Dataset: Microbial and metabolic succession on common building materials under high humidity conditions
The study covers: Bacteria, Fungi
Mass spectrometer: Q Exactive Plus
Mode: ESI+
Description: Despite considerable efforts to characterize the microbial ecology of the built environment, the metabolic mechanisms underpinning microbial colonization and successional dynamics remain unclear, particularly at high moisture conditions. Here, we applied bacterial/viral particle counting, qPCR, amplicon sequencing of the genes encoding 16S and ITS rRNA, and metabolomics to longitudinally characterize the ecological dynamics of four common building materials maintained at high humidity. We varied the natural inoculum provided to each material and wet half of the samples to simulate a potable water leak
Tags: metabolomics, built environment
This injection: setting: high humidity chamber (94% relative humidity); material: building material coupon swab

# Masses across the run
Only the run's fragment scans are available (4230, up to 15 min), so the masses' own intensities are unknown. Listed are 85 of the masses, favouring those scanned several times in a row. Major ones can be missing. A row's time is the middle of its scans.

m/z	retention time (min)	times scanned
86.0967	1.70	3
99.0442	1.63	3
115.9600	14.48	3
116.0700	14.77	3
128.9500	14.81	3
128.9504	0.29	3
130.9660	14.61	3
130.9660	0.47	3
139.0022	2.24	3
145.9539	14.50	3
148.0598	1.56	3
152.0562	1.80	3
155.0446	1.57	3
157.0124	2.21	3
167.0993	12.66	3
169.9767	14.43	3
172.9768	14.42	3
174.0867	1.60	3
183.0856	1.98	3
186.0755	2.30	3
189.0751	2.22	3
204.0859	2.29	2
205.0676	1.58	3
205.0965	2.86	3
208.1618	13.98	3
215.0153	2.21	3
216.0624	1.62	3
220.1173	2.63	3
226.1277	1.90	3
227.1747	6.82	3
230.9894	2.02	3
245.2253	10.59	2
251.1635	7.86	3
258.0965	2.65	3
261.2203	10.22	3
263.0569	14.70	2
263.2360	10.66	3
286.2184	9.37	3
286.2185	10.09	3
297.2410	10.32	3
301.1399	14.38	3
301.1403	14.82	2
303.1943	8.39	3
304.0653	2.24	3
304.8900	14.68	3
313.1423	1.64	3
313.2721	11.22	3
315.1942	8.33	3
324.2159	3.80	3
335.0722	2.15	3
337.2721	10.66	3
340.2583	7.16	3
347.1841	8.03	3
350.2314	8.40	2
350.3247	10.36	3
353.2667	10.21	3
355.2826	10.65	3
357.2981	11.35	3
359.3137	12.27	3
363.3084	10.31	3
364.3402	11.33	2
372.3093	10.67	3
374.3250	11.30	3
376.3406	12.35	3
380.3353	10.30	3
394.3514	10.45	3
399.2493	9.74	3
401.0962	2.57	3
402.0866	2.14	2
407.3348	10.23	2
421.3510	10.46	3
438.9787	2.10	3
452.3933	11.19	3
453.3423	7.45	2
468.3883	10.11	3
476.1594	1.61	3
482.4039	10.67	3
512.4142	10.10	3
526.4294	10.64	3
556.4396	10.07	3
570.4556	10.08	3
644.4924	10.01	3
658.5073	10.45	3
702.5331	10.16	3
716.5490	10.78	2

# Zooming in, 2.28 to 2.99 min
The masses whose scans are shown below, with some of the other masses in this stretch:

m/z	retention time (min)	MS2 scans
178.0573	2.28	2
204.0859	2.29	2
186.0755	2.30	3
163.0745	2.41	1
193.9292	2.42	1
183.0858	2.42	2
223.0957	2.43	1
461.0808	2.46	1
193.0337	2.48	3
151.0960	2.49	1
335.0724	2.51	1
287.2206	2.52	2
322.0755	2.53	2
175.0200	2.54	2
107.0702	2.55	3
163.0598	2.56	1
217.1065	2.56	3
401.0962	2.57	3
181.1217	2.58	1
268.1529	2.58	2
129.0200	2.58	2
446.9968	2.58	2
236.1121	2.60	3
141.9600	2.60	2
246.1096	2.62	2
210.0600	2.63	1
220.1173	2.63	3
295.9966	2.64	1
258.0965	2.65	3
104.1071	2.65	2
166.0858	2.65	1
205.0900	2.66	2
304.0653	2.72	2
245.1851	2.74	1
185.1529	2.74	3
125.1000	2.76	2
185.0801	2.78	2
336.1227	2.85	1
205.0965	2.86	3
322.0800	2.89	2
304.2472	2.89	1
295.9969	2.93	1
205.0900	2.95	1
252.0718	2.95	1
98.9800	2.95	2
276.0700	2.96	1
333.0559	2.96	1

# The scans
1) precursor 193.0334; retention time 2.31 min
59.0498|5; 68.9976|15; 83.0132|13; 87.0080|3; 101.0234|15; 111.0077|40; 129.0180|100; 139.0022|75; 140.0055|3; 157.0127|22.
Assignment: Ion C6H9O7+, likely [M+H]+ of C6H8O7; structure open. Estimated probability 1.00.
Chance of each structure for C6H8O7 [M+H]+:
  Citric acid, O=C(O)CC(O)(CC(=O)O)C(=O)O 0.44
  2,3,4,5-tetrahydroxy-6-oxohex-2-enoic acid, O=CC(O)C(O)C(O)=C(O)C(=O)O 0.17
  2-[(3R)-3,5,5-trihydroxy-2-oxooxolan-3-yl]acetic acid, O=C(O)CC1(O)CC(O)(O)OC1=O 0.05
  3,5,6-trihydroxy-4-oxooxane-2-carboxylic acid, O=C1C(O)C(O)OC(C(=O)O)C1O 0.05
  something else 0.29
Peaks:
  m/z 59.0498 C3H7O+
  m/z 68.9976 C3HO2+
  m/z 83.0132 C4H3O2+
  m/z 101.0234 C4H5O3+
  m/z 111.0077 C5H3O3+
  m/z 129.0180 C5H5O4+
  m/z 157.0127 C6H5O5+

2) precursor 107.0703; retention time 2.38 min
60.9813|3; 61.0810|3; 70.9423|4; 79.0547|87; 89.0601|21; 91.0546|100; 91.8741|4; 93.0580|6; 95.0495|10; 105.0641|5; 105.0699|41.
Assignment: The ion is C4H11O3+. Much of the strong signal is not assigned to this ion.

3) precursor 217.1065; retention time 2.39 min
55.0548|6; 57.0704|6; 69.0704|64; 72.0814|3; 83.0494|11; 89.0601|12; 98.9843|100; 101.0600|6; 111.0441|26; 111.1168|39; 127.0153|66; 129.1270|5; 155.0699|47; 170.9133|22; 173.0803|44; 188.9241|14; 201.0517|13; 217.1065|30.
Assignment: Ion formula probably C10H17O5+. This scan alone may not settle the call. Estimated probability 0.78.
Chance of each structure:
  Lactone G (AA-DEG), O=C1CCCCC(=O)OCCOCCO1 as [M+H]+ 0.07
  bis(2-hydroxyethyl) hexanedioate, O=C(CCCCC(=O)OCCO)OCCO as [M+H-H2O]+ 0.07
  something else 0.86
Peaks:
  m/z 55.0548 C4H7+
  m/z 57.0704 C4H9+
  m/z 69.0704 C5H9+
  m/z 83.0494 C5H7O+
  m/z 89.0601 C4H9O2+
  m/z 101.0600 C5H9O2+
  m/z 111.0441 C6H7O2+
  m/z 111.1168 C8H15+
  m/z 129.1270 C8H17O+
  m/z 155.0699 C8H11O3+
  m/z 173.0803 C8H13O4+
  m/z 217.1065 C10H17O5+ precursor

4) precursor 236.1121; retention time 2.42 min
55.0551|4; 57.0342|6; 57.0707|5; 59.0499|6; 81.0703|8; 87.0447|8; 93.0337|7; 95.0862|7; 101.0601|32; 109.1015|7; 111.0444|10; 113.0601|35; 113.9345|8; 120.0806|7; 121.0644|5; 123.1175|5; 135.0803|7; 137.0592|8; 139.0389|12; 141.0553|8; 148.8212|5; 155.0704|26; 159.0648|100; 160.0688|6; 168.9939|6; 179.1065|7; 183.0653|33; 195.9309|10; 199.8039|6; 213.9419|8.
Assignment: Ion C9H18NO6+, likely [M+NH4]+ of C9H14O6; structure open. Estimated probability 0.98.
Peaks:
  m/z 55.0551 C4H7+
  m/z 57.0342 C3H5O+
  m/z 57.0707 C4H9+
  m/z 59.0499 C3H7O+
  m/z 81.0703 C6H9+
  m/z 87.0447 C4H7O2+
  m/z 93.0337 C6H5O+
  m/z 95.0862 C7H11+
  m/z 101.0601 C5H9O2+
  m/z 109.1015 C8H13+
  m/z 111.0444 C6H7O2+
  m/z 113.0601 C6H9O2+
  m/z 121.0644 C8H9O+
  m/z 137.0592 C8H9O2+
  m/z 139.0389 C7H7O3+
  m/z 141.0553 C7H9O3+
  m/z 155.0704 C8H11O3+
  m/z 159.0648 C7H11O4+
  m/z 183.0653 C9H11O4+

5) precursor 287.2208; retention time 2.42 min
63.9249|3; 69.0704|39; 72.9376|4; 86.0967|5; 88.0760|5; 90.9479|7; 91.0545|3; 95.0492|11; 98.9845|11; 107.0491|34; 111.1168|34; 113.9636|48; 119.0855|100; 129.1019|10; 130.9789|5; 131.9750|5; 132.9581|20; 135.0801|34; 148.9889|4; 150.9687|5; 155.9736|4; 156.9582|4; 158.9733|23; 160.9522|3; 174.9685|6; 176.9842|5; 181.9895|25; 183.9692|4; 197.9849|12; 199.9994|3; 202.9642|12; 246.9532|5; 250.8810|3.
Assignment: [M+H]+ of C16H30O4; a weak lead is 2,2,4-Trimethyl-1,3-pentadienol diisobutyrate, CC(C)C(=O)OCC(C)(C)C(OC(=O)C(C)C)C(C)C or something close to it. Estimated probability 0.52.
Chance of each structure for C16H30O4 [M+H]+:
  2,2,4-Trimethyl-1,3-pentadienol diisobutyrate, CC(C)C(=O)OCC(C)(C)C(OC(=O)C(C)C)C(C)C 0.37
  2,4,4-trimethylpentane-1,3-diyl bis(2-methylpropanoate), CC(C)C(=O)OCC(C)C(OC(=O)C(C)C)C(C)(C)C 0.06
  something else 0.57
Peaks:
  m/z 69.0704 C5H9+
  m/z 95.0492 C6H7O+
  m/z 107.0491 C7H7O+
  m/z 111.1168 C8H15+
  m/z 119.0855 C9H11+
  m/z 135.0801 C9H11O+

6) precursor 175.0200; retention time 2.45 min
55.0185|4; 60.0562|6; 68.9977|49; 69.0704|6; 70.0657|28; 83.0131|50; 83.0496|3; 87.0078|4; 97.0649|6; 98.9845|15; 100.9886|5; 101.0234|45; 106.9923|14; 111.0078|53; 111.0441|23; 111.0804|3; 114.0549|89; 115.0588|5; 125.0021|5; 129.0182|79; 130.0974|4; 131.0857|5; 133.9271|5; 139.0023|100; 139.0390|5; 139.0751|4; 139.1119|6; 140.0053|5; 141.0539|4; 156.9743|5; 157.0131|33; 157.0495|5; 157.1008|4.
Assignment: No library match. No formula scored well.

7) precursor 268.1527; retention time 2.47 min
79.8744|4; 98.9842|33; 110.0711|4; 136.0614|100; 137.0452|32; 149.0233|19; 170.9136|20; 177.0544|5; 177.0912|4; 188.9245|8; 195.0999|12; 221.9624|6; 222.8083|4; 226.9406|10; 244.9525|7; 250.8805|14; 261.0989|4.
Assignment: Ion formula probably C14H22NO4+. This scan alone may not settle the call. Much of the strong signal is not assigned to this ion.

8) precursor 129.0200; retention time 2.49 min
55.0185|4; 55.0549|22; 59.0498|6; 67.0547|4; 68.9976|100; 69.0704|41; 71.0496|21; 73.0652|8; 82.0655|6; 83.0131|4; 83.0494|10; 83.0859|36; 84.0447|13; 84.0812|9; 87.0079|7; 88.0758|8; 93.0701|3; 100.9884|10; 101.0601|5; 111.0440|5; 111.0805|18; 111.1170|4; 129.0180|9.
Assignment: The ion is C5H5O4+. Much of the strong signal is not assigned to this ion.

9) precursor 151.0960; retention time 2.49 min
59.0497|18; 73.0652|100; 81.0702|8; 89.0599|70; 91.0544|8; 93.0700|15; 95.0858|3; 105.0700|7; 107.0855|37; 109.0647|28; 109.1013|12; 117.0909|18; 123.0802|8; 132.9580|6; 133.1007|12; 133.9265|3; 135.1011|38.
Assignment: Ion C6H15O4+, likely [M+H]+ of C6H14O4; structure open. Estimated probability 0.97.
Chance of each structure for C6H14O4 [M+H]+:
  Triethylene glycol, OCCOCCOCCO 0.26
  1-ethoxy-2-(2-hydroperoxyethoxy)ethane, CCOCCOCCOO 0.13
  something else 0.61
Peaks:
  m/z 59.0497 C3H7O+
  m/z 73.0652 C4H9O+
  m/z 89.0599 C4H9O2+

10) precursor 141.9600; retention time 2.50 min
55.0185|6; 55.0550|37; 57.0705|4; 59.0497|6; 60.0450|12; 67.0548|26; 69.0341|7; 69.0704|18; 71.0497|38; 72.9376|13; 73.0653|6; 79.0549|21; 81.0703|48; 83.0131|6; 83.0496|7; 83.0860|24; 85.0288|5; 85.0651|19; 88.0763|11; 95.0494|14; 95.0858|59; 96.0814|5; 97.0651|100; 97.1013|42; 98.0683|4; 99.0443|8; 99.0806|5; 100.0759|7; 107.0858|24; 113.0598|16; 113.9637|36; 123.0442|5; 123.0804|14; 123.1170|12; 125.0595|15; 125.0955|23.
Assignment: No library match. No formula scored well.

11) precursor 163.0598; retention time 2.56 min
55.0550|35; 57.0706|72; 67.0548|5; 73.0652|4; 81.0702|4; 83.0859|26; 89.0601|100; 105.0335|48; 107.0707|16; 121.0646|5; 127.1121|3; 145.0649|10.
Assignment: The ion is C6H11O5+. Estimated probability 0.99.
Peaks:
  m/z 55.0550 C4H7+
  m/z 57.0706 C4H9+
  m/z 67.0548 C5H7+
  m/z 89.0601 C4H9O2+
  m/z 107.0707 C4H11O3+

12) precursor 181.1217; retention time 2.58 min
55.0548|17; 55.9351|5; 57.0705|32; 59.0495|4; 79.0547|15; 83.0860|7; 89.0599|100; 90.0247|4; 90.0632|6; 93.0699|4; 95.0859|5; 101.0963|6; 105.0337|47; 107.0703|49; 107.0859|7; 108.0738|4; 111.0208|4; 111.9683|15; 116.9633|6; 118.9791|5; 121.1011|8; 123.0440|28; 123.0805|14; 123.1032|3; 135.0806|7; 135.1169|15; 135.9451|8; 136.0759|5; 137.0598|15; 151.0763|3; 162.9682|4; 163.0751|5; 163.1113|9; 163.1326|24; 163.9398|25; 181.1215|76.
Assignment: Ion C11H17O2+, likely [M+H]+ of C11H16O2; structure open. Estimated probability 0.77.
Chance of each structure for C11H16O2 [M+H]+:
  Dihydroactinidiolide, CC1(C)CCCC2(C)OC(=O)C=C12 0.05
  CC1=C(C)C2(C)CC(=O)OC2(C)C1 0.05
  something else 0.90
Peaks:
  m/z 55.0548 C4H7+
  m/z 57.0705 C4H9+
  m/z 79.0547 C6H7+
  m/z 83.0860 C6H11+
  m/z 93.0699 C7H9+
  m/z 95.0859 C7H11+
  m/z 101.0963 C6H13O+
  m/z 107.0859 C8H11+
  m/z 121.1011 C9H13+
  m/z 123.0440 C7H7O2+
  m/z 123.0805 C8H11O+
  m/z 135.0806 C9H11O+
  m/z 135.1169 C10H15+
  m/z 137.0598 C8H9O2+
  m/z 163.1113 C11H15O+
  m/z 181.1215 C11H17O2+ precursor

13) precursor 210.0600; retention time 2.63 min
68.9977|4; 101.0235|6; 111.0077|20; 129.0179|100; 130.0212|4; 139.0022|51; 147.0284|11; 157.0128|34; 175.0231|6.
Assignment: C6H8O7, seen as [M+NH4]+. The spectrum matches Citric acid, O=C(O)CC(O)(CC(=O)O)C(=O)O (MSI level 2).
Peaks:
  m/z 68.9977 C3HO2+
  m/z 111.0077 C5H3O3+
  m/z 129.0179 C5H5O4+
  m/z 147.0284 C5H7O5+
  m/z 157.0128 C6H5O5+
  m/z 175.0231 C6H7O6+

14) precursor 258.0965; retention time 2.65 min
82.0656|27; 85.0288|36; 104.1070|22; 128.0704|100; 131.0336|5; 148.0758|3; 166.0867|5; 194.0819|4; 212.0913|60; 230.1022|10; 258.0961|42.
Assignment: Ion C11H16NO6+, likely [M+H]+ of C11H15NO6; structure open. Estimated probability 0.75. Likely class: Carboxylic acids and derivatives.
Chance of each structure for C11H15NO6 [M+H]+:
  2-(2,7-dioxoazepan-1-yl)pentanedioic acid, O=C(O)CCC(C(=O)O)N1C(=O)CCCCC1=O 0.44
  2-(4-methyl-2,6-dioxopiperidin-1-yl)pentanedioic acid, CC1CC(=O)N(C(CCC(=O)O)C(=O)O)C(=O)C1 0.08
  something else 0.48
Peaks:
  m/z 82.0656 C5H8N+
  m/z 85.0288 C4H5O2+
  m/z 128.0704 C6H10NO2+
  m/z 131.0336 C5H7O4+
  m/z 166.0867 C9H12NO2+
  m/z 194.0819 C10H12NO3+
  m/z 212.0913 C10H14NO4+
  m/z 230.1022 C10H16NO5+
  m/z 258.0961 C11H16NO6+ precursor

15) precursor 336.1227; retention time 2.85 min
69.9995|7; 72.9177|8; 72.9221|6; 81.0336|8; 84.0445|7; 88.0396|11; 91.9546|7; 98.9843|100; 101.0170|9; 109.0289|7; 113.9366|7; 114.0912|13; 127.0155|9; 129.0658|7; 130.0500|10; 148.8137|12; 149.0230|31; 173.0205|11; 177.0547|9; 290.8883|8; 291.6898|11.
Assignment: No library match. No formula scored well. Small ions: 130.0500 C5H8NO3+, 129.0658 C5H9N2O2+, 114.0912 C6H12NO+, 109.0289 C6H5O2+, 88.0396 C3H6NO2+, 84.0445 C4H6NO+, 81.0336 C5H5O+.

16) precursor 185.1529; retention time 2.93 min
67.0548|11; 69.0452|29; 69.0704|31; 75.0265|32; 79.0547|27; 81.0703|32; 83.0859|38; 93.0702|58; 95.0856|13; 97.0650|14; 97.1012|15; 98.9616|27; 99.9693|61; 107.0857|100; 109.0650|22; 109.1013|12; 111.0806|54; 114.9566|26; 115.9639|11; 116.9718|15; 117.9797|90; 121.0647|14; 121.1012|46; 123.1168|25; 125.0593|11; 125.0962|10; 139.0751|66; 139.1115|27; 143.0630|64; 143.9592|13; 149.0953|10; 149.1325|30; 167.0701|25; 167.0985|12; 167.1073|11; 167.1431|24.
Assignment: Ion C11H21O2+, likely [M+H]+ of C11H20O2; structure open. Estimated probability 0.93.
Peaks:
  m/z 67.0548 C5H7+
  m/z 69.0704 C5H9+
  m/z 79.0547 C6H7+
  m/z 81.0703 C6H9+
  m/z 83.0859 C6H11+
  m/z 93.0702 C7H9+
  m/z 95.0856 C7H11+
  m/z 97.0650 C6H9O+
  m/z 97.1012 C7H13+
  m/z 107.0857 C8H11+
  m/z 109.1013 C8H13+
  m/z 111.0806 C7H11O+
  m/z 121.1012 C9H13+
  m/z 123.1168 C9H15+
  m/z 125.0962 C8H13O+
  m/z 139.1115 C9H15O+
  m/z 149.1325 C11H17+
  m/z 167.1431 C11H19O+

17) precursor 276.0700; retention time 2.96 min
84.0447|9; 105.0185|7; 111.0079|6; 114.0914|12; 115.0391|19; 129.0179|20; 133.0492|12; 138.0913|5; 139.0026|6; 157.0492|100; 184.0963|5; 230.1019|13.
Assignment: Ion formula probably C10H14NO8+. Estimated probability 0.84.
Chance of each structure for C10H10O8 [M+NH4]+:
  Aceglatone, CC(=O)OC1C(=O)OC2C(OC(C)=O)C(=O)OC12 0.34
  something else 0.66
Peaks:
  m/z 105.0185 C3H5O4+
  m/z 111.0079 C5H3O3+
  m/z 115.0391 C5H7O3+
  m/z 129.0179 C5H5O4+
  m/z 133.0492 C5H9O4+
  m/z 157.0492 C7H9O4+

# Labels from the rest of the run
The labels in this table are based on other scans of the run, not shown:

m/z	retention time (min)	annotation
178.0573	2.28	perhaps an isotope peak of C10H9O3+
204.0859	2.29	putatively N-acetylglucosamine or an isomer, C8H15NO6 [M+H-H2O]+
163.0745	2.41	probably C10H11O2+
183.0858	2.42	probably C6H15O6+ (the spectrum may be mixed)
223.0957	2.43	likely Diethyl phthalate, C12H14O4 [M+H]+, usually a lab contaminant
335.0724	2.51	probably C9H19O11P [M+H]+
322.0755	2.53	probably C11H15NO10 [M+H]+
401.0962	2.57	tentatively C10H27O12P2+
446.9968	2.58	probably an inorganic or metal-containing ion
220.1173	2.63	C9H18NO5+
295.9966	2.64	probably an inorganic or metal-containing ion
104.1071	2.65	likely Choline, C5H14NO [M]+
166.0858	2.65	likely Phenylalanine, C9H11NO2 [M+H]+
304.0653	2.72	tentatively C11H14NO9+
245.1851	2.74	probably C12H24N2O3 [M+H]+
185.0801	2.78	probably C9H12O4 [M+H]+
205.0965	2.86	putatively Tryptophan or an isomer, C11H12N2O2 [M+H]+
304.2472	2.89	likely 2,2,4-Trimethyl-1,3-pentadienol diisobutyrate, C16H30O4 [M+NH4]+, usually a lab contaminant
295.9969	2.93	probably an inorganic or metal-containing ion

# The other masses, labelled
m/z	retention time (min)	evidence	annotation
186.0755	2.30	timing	probably [M+H-2H2O]+ of the molecule that gives 204.0859 (putatively N-acetylglucosamine or an isomer)
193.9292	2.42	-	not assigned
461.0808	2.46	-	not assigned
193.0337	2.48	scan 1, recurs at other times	probably C6H8O7 [M+H]+ (perhaps background, or a peak's tail)
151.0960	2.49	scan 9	probably C6H14O4 [M+H]+
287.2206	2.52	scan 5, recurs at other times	tentatively 2,2,4-Trimethyl-1,3-pentadienol diisobutyrate or an isomer, C16H30O4 [M+H]+, usually a lab contaminant (perhaps background, or a peak's tail)
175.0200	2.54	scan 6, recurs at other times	not assigned (perhaps background, or a peak's tail)
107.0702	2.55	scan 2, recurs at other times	probably C4H11O3+ (the spectrum may be mixed) (perhaps background, or a peak's tail)
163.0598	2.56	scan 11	C6H11O5+
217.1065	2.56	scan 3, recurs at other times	tentatively C10H17O5+ (perhaps background, or a peak's tail)
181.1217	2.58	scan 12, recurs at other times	probably C11H16O2 [M+H]+ (perhaps background, or a peak's tail)
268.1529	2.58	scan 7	tentatively C14H22NO4+ (the spectrum may be mixed)
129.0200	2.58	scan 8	probably C5H5O4+ (the spectrum may be mixed)
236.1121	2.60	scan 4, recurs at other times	probably C9H14O6 [M+NH4]+ (perhaps background, or a peak's tail)
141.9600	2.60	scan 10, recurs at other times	not assigned (perhaps background, or a peak's tail)
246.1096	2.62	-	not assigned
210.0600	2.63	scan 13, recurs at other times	putatively Citric acid, C6H8O7 [M+NH4]+ (perhaps background, or a peak's tail)
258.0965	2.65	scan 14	probably C11H15NO6 [M+H]+
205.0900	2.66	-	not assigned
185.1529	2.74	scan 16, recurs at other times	probably C11H20O2 [M+H]+ (perhaps background, or a peak's tail)
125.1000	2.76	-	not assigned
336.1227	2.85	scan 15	not assigned
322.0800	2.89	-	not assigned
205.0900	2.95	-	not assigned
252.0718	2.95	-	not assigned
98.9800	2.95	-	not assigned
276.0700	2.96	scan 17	tentatively C10H14NO8+
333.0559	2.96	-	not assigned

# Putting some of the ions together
- At 2.29 min, 2 masses probably come from one molecule, putatively N-acetylglucosamine or an isomer (C8H15NO6): 204.0859 [M+H-H2O]+ and 186.0755 [M+H-2H2O]+.